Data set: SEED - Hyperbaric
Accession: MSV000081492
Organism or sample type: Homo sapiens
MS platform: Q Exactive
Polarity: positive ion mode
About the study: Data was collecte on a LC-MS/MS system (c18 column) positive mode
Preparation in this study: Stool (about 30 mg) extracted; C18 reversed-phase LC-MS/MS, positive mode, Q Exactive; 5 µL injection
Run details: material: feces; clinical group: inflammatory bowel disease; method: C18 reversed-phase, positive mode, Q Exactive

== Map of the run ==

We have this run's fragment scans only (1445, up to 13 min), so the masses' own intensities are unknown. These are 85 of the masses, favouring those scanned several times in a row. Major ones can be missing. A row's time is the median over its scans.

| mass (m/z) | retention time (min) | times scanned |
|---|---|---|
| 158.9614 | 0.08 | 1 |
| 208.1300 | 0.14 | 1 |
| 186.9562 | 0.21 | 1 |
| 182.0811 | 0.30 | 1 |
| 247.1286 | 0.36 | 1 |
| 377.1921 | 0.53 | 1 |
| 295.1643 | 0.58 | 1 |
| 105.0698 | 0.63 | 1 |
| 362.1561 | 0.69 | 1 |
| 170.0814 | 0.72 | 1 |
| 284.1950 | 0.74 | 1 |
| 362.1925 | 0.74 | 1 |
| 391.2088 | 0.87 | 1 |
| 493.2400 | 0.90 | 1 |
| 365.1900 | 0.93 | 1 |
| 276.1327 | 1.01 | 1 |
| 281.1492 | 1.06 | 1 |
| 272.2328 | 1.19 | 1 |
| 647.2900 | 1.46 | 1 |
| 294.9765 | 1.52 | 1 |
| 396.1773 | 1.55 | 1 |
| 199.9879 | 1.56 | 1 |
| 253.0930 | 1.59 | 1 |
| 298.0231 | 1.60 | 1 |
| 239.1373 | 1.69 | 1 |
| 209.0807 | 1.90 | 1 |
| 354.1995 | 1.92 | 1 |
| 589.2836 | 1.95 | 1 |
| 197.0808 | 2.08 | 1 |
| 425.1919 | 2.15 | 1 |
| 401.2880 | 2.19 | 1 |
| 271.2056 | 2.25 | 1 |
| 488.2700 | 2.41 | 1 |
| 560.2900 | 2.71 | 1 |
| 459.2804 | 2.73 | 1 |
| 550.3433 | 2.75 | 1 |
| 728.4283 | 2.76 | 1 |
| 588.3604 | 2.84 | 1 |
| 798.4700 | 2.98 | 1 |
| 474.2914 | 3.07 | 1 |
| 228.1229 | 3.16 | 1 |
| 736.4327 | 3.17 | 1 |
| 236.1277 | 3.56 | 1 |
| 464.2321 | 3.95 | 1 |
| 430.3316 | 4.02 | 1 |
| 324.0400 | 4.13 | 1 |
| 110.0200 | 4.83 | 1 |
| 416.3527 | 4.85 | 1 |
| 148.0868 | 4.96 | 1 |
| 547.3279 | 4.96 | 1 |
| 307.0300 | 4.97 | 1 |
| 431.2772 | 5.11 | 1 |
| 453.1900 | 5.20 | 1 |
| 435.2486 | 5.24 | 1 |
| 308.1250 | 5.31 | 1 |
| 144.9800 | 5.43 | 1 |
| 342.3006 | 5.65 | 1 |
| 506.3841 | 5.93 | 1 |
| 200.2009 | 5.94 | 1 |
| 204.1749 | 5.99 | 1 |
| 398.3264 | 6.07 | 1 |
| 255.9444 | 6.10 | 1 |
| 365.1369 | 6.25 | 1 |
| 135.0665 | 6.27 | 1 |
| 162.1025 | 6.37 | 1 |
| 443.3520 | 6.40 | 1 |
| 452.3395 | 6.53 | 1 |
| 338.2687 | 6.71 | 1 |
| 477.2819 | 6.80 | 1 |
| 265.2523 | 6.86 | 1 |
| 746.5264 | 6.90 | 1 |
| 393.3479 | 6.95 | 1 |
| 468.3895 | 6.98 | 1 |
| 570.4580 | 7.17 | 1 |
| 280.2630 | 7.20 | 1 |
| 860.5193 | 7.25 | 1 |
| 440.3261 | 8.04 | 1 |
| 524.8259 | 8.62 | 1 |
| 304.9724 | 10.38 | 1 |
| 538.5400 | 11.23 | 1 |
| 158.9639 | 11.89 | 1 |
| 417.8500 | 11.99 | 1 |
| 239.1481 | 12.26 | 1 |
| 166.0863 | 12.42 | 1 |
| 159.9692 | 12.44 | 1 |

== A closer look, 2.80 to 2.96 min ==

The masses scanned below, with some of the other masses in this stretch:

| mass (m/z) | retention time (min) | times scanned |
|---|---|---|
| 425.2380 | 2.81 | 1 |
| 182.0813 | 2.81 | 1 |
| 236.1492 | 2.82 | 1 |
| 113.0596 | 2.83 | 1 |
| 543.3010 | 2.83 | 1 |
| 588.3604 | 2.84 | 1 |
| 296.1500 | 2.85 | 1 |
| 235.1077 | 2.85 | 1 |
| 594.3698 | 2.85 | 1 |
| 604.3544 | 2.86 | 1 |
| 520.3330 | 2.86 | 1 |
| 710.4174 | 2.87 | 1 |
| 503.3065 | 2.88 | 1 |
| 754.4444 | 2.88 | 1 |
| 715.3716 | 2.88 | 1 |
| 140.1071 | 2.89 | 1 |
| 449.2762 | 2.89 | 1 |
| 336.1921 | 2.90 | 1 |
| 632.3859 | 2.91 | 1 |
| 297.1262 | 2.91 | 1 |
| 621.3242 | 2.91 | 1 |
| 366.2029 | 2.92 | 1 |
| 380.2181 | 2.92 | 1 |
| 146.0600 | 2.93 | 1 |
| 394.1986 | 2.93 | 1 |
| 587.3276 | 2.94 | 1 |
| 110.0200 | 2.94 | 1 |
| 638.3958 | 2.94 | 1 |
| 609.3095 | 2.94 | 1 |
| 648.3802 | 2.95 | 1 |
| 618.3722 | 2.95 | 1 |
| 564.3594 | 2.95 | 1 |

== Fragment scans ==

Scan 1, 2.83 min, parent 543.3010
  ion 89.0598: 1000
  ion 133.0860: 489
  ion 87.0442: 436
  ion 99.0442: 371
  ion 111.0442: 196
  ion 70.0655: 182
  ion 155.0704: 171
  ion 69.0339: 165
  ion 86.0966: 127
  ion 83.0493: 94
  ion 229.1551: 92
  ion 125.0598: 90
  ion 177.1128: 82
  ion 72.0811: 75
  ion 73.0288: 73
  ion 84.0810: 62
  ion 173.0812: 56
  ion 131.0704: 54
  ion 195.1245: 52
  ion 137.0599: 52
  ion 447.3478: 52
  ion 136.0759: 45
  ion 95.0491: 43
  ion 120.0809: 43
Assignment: Low-mass fragments fit 155.0704 C8H11O3+, 133.0860 C6H13O3+, 131.0704 C6H11O3+, 125.0598 C7H9O2+, 111.0442 C6H7O2+, 99.0442 C5H7O2+, 89.0598 C4H9O2+, 87.0442 C4H7O2+, 86.0966 C5H12N+, 84.0810 C5H10N+, 83.0493 C5H7O+, 73.0288 C3H5O2+, 72.0811 C4H10N+, 70.0655 C4H8N+, 69.0339 C4H5O+. Possible markers: 133.0860 (polyethylene glycol unit), 89.0598 (polyethylene glycol unit), 70.0655 (proline immonium). No confident formula. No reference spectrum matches.

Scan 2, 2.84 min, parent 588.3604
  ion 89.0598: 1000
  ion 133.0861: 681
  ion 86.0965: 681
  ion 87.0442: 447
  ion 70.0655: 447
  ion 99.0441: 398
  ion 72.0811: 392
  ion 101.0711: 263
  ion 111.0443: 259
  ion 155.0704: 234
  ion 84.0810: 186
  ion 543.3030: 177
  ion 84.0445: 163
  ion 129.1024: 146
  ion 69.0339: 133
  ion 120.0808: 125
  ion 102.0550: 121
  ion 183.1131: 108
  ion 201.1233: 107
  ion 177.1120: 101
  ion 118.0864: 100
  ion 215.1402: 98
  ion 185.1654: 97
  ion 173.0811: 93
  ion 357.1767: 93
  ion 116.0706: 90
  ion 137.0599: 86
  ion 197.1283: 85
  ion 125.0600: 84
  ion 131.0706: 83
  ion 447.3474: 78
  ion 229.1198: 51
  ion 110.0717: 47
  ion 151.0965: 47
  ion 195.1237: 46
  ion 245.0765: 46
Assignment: Losses from the precursor: C2H7N to 543.3030. Low-mass fragments fit 155.0704 C8H11O3+, 133.0861 C6H13O3+, 131.0706 C6H11O3+, 129.1024 C6H13N2O+, 125.0600 C7H9O2+, 120.0808 C8H10N+, 118.0864 C5H12NO2+, 116.0706 C5H10NO2+, 111.0443 C6H7O2+, 102.0550 C4H8NO2+, 101.0711 C4H9N2O+, 99.0441 C5H7O2+, 89.0598 C4H9O2+, 87.0442 C4H7O2+, 86.0965 C5H12N+, 84.0810 C5H10N+, 84.0445 C4H6NO+, 72.0811 C4H10N+, 70.0655 C4H8N+, 69.0339 C4H5O+. Possible markers: 133.0861 (polyethylene glycol unit), 89.0598 (polyethylene glycol unit), 86.0965 (leucine or isoleucine immonium). Formula candidates: C27H50N5O9+ 0.09. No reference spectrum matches.

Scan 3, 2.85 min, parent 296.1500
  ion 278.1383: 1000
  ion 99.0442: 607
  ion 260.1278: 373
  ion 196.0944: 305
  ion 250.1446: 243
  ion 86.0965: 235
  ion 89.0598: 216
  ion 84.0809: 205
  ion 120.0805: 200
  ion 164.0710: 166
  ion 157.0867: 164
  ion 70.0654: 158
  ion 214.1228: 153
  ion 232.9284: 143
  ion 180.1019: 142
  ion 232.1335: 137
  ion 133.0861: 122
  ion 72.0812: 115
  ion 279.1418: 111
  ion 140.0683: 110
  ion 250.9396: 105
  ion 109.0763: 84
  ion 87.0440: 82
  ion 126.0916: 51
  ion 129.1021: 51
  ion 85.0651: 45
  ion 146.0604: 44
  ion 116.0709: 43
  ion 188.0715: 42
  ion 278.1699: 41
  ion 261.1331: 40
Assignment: C15H22NO5+; most likely C15H21NO5 as [M+H]+. No structure assigned. Confidence 0.89.
Assigned peaks: 70.0654 = C4H8N+; 72.0812 = C4H10N+; 84.0809 = C5H10N+; 85.0651 = C5H9O+; 86.0965 = C5H12N+; 87.0440 = C4H7O2+; 89.0598 = C4H9O2+; 99.0442 = C5H7O2+; 116.0709 = C5H10NO2+; 120.0805 = C8H10N+; 126.0916 = C7H12NO+; 133.0861 = C6H13O3+; 146.0604 = C9H8NO+; 157.0867 = C8H13O3+; 164.0710 = C9H10NO2+; 180.1019 = C10H14NO2+; 214.1228 = C14H16NO+; 232.1335 = C14H18NO2+ loss of CH2O2 + H2O; 250.1446 = C14H20NO3+ loss of CH2O2; 260.1278 = C15H18NO3+ loss of 2 H2O; 278.1383 = C15H20NO4+ loss of H2O

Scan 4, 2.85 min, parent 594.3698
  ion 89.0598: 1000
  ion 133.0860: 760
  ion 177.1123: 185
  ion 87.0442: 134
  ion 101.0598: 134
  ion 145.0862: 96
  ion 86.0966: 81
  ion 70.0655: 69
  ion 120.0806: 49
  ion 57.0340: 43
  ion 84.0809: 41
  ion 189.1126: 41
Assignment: The ion is C25H56NO14+. Confidence 0.99. Likely class: Glycerolipids.
Assigned peaks: 57.0340 = C3H5O+; 87.0442 = C4H7O2+; 89.0598 = C4H9O2+; 101.0598 = C5H9O2+; 133.0860 = C6H13O3+; 145.0862 = C7H13O3+; 177.1123 = C8H17O4+; 189.1126 = C9H17O4+

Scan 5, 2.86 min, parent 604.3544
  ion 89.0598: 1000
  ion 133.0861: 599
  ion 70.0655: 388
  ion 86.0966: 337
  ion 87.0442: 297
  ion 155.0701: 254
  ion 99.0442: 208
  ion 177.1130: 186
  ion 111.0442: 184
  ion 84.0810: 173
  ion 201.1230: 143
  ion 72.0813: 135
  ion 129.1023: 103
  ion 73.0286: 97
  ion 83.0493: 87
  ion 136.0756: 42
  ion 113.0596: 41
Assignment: The ion is C26H54NO14+. Confidence 0.97.
Assigned peaks: 73.0286 = C3H5O2+; 83.0493 = C5H7O+; 87.0442 = C4H7O2+; 89.0598 = C4H9O2+; 99.0442 = C5H7O2+; 111.0442 = C6H7O2+; 113.0596 = C6H9O2+; 133.0861 = C6H13O3+; 155.0701 = C8H11O3+; 177.1130 = C8H17O4+

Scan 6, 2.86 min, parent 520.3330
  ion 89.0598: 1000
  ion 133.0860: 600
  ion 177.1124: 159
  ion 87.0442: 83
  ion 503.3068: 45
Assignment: Neutral formula C22H46O12 ([M+NH4]+); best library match undecaethylene glycol, SMILES OCCOCCOCCOCCOCCOCCOCCOCCOCCOCCOCCO. Class: Organic oxygen compounds / Organooxygen compounds.
Assigned peaks: 87.0442 = C4H7O2+; 89.0598 = C4H9O2+; 133.0860 = C6H13O3+; 177.1124 = C8H17O4+; 503.3068 = C22H47O12+ loss of NH3

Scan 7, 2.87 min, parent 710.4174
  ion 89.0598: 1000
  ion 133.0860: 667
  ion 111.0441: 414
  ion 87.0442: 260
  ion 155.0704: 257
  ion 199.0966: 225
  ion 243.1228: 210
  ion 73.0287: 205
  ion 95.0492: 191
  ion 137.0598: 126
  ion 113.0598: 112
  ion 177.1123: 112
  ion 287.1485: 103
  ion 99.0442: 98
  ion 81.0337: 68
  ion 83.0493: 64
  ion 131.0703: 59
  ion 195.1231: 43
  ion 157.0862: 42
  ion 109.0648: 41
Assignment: Low-mass fragments fit 155.0704 C8H11O3+, 133.0860 C6H13O3+, 131.0703 C6H11O3+, 113.0598 C6H9O2+, 111.0441 C6H7O2+, 99.0442 C5H7O2+, 95.0492 C6H7O+, 89.0598 C4H9O2+, 87.0442 C4H7O2+, 83.0493 C5H7O+, 81.0337 C5H5O+, 73.0287 C3H5O2+. Possible markers: 133.0860 (polyethylene glycol unit), 89.0598 (polyethylene glycol unit). Formula candidates: C30H64NO17+ 0.23. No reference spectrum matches.

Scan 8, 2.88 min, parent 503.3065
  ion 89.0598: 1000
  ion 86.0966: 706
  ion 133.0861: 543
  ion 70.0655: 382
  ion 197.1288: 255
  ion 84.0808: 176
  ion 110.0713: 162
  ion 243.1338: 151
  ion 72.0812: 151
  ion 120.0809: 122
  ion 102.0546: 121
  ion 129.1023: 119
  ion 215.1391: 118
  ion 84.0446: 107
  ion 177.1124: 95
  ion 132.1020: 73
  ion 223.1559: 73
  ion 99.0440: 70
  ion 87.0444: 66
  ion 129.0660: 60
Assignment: Comes out with scan 6, and the two masses fit one molecule, C22H46O12, as [M+NH4]+ there and [M+H]+ here. From this scan alone: Low-mass fragments fit 133.0861 C6H13O3+, 132.1020 C6H14NO2+, 129.1023 C6H13N2O+, 129.0660 C5H9N2O2+, 120.0809 C8H10N+, 110.0713 C5H8N3+, 102.0546 C4H8NO2+, 99.0440 C5H7O2+, 89.0598 C4H9O2+, 87.0444 C4H7O2+, 86.0966 C5H12N+, 84.0808 C5H10N+, 84.0446 C4H6NO+, 72.0812 C4H10N+, 70.0655 C4H8N+. Possible markers: 133.0861 (polyethylene glycol unit), 110.0713 (histidine immonium), 89.0598 (polyethylene glycol unit). Formula candidates: C23H43N4O8+ 0.10. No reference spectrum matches.

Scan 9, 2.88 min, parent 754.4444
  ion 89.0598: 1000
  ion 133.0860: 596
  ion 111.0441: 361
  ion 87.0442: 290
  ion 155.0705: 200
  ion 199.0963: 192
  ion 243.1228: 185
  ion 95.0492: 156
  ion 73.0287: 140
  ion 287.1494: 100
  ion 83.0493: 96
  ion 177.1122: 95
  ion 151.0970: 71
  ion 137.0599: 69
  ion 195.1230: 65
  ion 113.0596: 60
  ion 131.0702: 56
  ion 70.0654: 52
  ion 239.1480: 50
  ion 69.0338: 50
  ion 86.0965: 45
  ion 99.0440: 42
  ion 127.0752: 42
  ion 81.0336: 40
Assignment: Low-mass fragments fit 155.0705 C8H11O3+, 133.0860 C6H13O3+, 111.0441 C6H7O2+, 95.0492 C6H7O+, 89.0598 C4H9O2+, 87.0442 C4H7O2+, 83.0493 C5H7O+, 73.0287 C3H5O2+, 70.0654 C4H8N+, 69.0338 C4H5O+. Possible markers: 133.0860 (polyethylene glycol unit), 89.0598 (polyethylene glycol unit). Formula candidates: C32H68NO18+ 0.12. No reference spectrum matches.

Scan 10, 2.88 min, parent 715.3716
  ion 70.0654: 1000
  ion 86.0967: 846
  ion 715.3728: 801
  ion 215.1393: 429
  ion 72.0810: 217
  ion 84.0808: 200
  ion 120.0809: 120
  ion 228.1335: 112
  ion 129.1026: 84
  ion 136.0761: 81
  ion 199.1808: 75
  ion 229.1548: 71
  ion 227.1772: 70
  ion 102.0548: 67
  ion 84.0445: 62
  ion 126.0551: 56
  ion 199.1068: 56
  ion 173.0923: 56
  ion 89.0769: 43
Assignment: Low-mass fragments fit 173.0923 C7H13N2O3+, 136.0761 C8H10NO+, 129.1026 C6H13N2O+, 126.0551 C6H8NO2+, 120.0809 C8H10N+, 102.0548 C4H8NO2+, 86.0967 C5H12N+, 84.0808 C5H10N+, 84.0445 C4H6NO+, 72.0810 C4H10N+, 70.0654 C4H8N+. Possible markers: 86.0967 (leucine or isoleucine immonium), 84.0808 (lysine or pipecolate immonium), 70.0654 (proline immonium). Formula candidates: C43H52N2NaO6+ 0.09. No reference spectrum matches.

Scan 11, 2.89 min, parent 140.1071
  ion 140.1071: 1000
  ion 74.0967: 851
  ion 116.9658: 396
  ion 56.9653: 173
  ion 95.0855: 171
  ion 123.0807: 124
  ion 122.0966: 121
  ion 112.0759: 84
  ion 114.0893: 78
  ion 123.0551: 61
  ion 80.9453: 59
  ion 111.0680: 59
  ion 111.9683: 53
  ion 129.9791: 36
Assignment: The ion is C8H14NO+. Confidence 0.97.
Assigned peaks: 74.0967 = C4H12N+ loss of C4H2O; 95.0855 = C7H11+ loss of CH3NO; 112.0759 = C6H10NO+ loss of C2H4; 122.0966 = C8H12N+ loss of H2O; 123.0807 = C8H11O+ loss of NH3; 140.1071 = C8H14NO+ (precursor)

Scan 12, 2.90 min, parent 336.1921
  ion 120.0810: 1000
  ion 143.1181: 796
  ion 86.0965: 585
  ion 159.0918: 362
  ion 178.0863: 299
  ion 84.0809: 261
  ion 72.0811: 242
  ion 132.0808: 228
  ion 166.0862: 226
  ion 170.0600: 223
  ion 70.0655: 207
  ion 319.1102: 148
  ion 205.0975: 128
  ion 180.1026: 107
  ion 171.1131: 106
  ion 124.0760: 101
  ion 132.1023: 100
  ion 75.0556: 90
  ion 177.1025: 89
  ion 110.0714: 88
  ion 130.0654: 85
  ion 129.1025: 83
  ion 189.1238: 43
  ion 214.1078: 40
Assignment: C17H26N3O4+; most likely C17H25N3O4 as [M+H]+. No structure assigned. Confidence 0.95.
Ranked candidates for C17H25N3O4 [M+H]+: Gly-Leu-Phe, CC(C)CC(NC(=O)CN)C(=O)NC(Cc1ccccc1)C(=O)O 0.07; Gly-Ile-Phe, CCC(C)C(NC(=O)CN)C(=O)NC(Cc1ccccc1)C(=O)O 0.03; not listed 0.90
Assigned peaks: 70.0655 = C4H8N+; 72.0811 = C4H10N+; 75.0556 = C2H7N2O+; 84.0809 = C5H10N+; 86.0965 = C5H12N+; 110.0714 = C5H8N3+; 120.0810 = C8H10N+; 124.0760 = C7H10NO+; 129.1025 = C6H13N2O+; 130.0654 = C9H8N+; 132.0808 = C9H10N+; 132.1023 = C6H14NO2+; 143.1181 = C7H15N2O+; 159.0918 = C10H11N2+; 166.0862 = C9H12NO2+; 170.0600 = C11H8NO+; 171.1131 = C8H15N2O2+; 177.1025 = C10H13N2O+; 178.0863 = C10H12NO2+; 180.1026 = C10H14NO2+; 189.1238 = C8H17N2O3+; 205.0975 = C11H13N2O2+; 214.1078 = C10H16NO4+

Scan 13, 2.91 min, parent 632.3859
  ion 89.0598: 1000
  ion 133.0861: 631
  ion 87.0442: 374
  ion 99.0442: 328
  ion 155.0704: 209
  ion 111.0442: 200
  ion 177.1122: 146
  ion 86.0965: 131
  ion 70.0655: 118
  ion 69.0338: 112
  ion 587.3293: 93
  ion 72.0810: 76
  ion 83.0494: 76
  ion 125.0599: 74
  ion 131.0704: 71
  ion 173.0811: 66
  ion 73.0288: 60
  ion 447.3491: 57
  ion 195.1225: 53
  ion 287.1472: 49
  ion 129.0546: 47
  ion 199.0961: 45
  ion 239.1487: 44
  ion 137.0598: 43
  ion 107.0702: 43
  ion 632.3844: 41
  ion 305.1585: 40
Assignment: Best ion formula, uncertain: C28H58NO14+. Confidence 0.59.
Assigned peaks: 69.0338 = C4H5O+; 73.0288 = C3H5O2+; 83.0494 = C5H7O+; 87.0442 = C4H7O2+; 89.0598 = C4H9O2+; 99.0442 = C5H7O2+; 107.0702 = C4H11O3+; 111.0442 = C6H7O2+; 125.0599 = C7H9O2+; 129.0546 = C6H9O3+; 131.0704 = C6H11O3+; 133.0861 = C6H13O3+; 137.0598 = C8H9O2+; 155.0704 = C8H11O3+; 173.0811 = C8H13O4+; 177.1122 = C8H17O4+; 195.1225 = C8H19O5+; 199.0961 = C10H15O4+; 239.1487 = C10H23O6+; 305.1585 = C14H25O7+; 587.3293 = C26H51O14+ loss of C2H7N; 632.3844 = C28H58NO14+ (precursor)

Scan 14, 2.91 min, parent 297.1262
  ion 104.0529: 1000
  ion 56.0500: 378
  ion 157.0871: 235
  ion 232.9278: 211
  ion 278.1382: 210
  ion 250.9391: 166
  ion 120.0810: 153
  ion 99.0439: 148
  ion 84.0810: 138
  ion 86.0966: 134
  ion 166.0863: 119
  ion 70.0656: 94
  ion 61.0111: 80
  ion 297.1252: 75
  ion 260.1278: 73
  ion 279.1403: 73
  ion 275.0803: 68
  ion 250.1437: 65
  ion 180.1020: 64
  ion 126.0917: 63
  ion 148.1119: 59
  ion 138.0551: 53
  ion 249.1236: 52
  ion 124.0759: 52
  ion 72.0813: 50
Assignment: Tentative: H-Met-Phe-OH (C14H20N2O3S, [M+H]+), CSCCC(N)C(=O)NC(Cc1ccccc1)C(=O)O, or a close isomer. (Carboxylic acids and derivatives).
Assigned peaks: 56.0500 = C3H6N+; 61.0111 = C2H5S+; 70.0656 = C4H8N+; 72.0813 = C4H10N+; 84.0810 = C5H10N+; 86.0966 = C5H12N+; 104.0529 = C4H10NS+; 120.0810 = C8H10N+; 166.0863 = C9H12NO2+; 249.1236 = C13H17N2O3+ loss of CH4S; 297.1252 = C14H21N2O3S+ (precursor)

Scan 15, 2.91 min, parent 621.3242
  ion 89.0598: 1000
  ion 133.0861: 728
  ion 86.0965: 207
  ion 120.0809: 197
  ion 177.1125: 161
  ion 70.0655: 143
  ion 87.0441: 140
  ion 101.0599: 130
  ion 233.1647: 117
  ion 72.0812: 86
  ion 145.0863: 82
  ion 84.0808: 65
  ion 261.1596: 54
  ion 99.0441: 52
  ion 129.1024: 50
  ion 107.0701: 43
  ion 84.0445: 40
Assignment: Best ion formula, uncertain: C29H45N6O9+. This spectrum alone may not be enough to confirm it. Confidence 0.53.
Assigned peaks: 70.0655 = C4H8N+; 72.0812 = C4H10N+; 84.0445 = C4H6NO+; 84.0808 = C5H10N+; 86.0965 = C5H12N+; 87.0441 = C4H7O2+; 89.0598 = C4H9O2+; 99.0441 = C5H7O2+; 101.0599 = C5H9O2+; 107.0701 = C4H11O3+; 120.0809 = C8H10N+; 129.1024 = C6H13N2O+; 133.0861 = C6H13O3+; 145.0863 = C7H13O3+; 177.1125 = C8H17O4+; 233.1647 = C14H21N2O+; 261.1596 = C15H21N2O2+

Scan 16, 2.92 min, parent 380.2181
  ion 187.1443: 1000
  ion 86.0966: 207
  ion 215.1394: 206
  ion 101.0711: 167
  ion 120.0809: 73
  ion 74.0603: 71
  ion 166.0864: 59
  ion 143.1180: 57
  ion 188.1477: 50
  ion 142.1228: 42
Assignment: C19H30N3O5+; most likely C19H29N3O5 as [M+H]+. No structure assigned. Confidence 1.00. Likely class: Polypeptides.
Ranked candidates for C19H29N3O5 [M+H]+: Thr-Ile-Phe, CCC(C)C(NC(=O)C(N)C(C)O)C(=O)NC(Cc1ccccc1)C(=O)O 0.44; Thr-Leu-Phe, CC(C)CC(NC(=O)C(N)C(C)O)C(=O)NC(Cc1ccccc1)C(=O)O 0.07; not listed 0.49
Assigned peaks: 74.0603 = C3H8NO+; 86.0966 = C5H12N+; 101.0711 = C4H9N2O+; 120.0809 = C8H10N+; 142.1228 = C8H16NO+; 143.1180 = C7H15N2O+; 166.0864 = C9H12NO2+; 187.1443 = C9H19N2O2+; 215.1394 = C10H19N2O3+

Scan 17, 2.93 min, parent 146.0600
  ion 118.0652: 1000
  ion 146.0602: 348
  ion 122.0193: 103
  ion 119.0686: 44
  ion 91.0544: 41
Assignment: The ion is C9H8NO+. Confidence 1.00.
Assigned peaks: 91.0544 = C7H7+ loss of C2HNO; 118.0652 = C8H8N+ loss of CO; 146.0602 = C9H8NO+ (precursor)

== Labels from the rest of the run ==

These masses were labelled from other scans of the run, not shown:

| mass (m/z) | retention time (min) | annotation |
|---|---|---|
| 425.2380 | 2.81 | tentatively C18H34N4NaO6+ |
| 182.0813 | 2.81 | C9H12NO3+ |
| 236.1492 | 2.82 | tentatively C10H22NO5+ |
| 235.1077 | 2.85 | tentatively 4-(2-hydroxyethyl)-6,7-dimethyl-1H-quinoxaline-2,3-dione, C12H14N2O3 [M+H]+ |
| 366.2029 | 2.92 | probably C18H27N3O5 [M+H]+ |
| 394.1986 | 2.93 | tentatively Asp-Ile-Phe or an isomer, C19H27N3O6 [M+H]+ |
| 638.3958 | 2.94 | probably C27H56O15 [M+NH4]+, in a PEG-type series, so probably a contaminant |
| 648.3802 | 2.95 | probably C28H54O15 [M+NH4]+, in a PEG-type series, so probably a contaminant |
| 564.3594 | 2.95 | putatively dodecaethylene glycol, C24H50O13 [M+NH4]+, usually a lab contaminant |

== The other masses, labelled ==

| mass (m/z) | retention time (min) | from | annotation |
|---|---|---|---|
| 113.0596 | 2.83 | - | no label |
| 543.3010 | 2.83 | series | probably an ethoxylated polymer, one of a series with steps of C2H4O |
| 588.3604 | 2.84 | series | probably an ethoxylated polymer, one of a series with steps of C2H4O |
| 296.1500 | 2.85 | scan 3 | probably C15H21NO5 [M+H]+ |
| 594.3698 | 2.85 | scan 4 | C25H56NO14+, in a PEG-type series, so probably a contaminant |
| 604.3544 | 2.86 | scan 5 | C26H54NO14+, in a PEG-type series, so probably a contaminant |
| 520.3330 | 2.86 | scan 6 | putatively undecaethylene glycol, C22H46O12 [M+NH4]+, usually a lab contaminant |
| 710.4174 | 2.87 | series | probably an ethoxylated polymer, one of a series with steps of C2H4O |
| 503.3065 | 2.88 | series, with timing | probably [M+H]+ of the molecule that gives 520.3330 (putatively undecaethylene glycol), usually a lab contaminant |
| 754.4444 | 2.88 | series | probably an ethoxylated polymer, one of a series with steps of C2H4O |
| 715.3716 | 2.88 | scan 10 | no label |
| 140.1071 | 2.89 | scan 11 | C8H14NO+ |
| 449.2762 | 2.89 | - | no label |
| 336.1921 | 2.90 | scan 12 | probably C17H25N3O4 [M+H]+ |
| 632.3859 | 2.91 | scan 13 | tentatively C28H58NO14+, in a PEG-type series, so probably a contaminant |
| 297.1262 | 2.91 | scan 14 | tentatively H-Met-Phe-OH or an isomer, C14H20N2O3S [M+H]+ |
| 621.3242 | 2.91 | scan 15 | tentatively C29H45N6O9+ |
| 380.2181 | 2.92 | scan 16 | probably C19H29N3O5 [M+H]+ |
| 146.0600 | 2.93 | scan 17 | C9H8NO+ |
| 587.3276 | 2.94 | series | probably an ethoxylated polymer, one of a series with steps of C2H4O |
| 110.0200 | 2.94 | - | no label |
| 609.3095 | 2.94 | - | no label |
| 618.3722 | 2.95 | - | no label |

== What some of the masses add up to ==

- At 2.86 min, 2 masses probably come from one molecule, putatively undecaethylene glycol (C22H46O12), usually a lab contaminant: 520.3330 [M+NH4]+ and 503.3065 [M+H]+.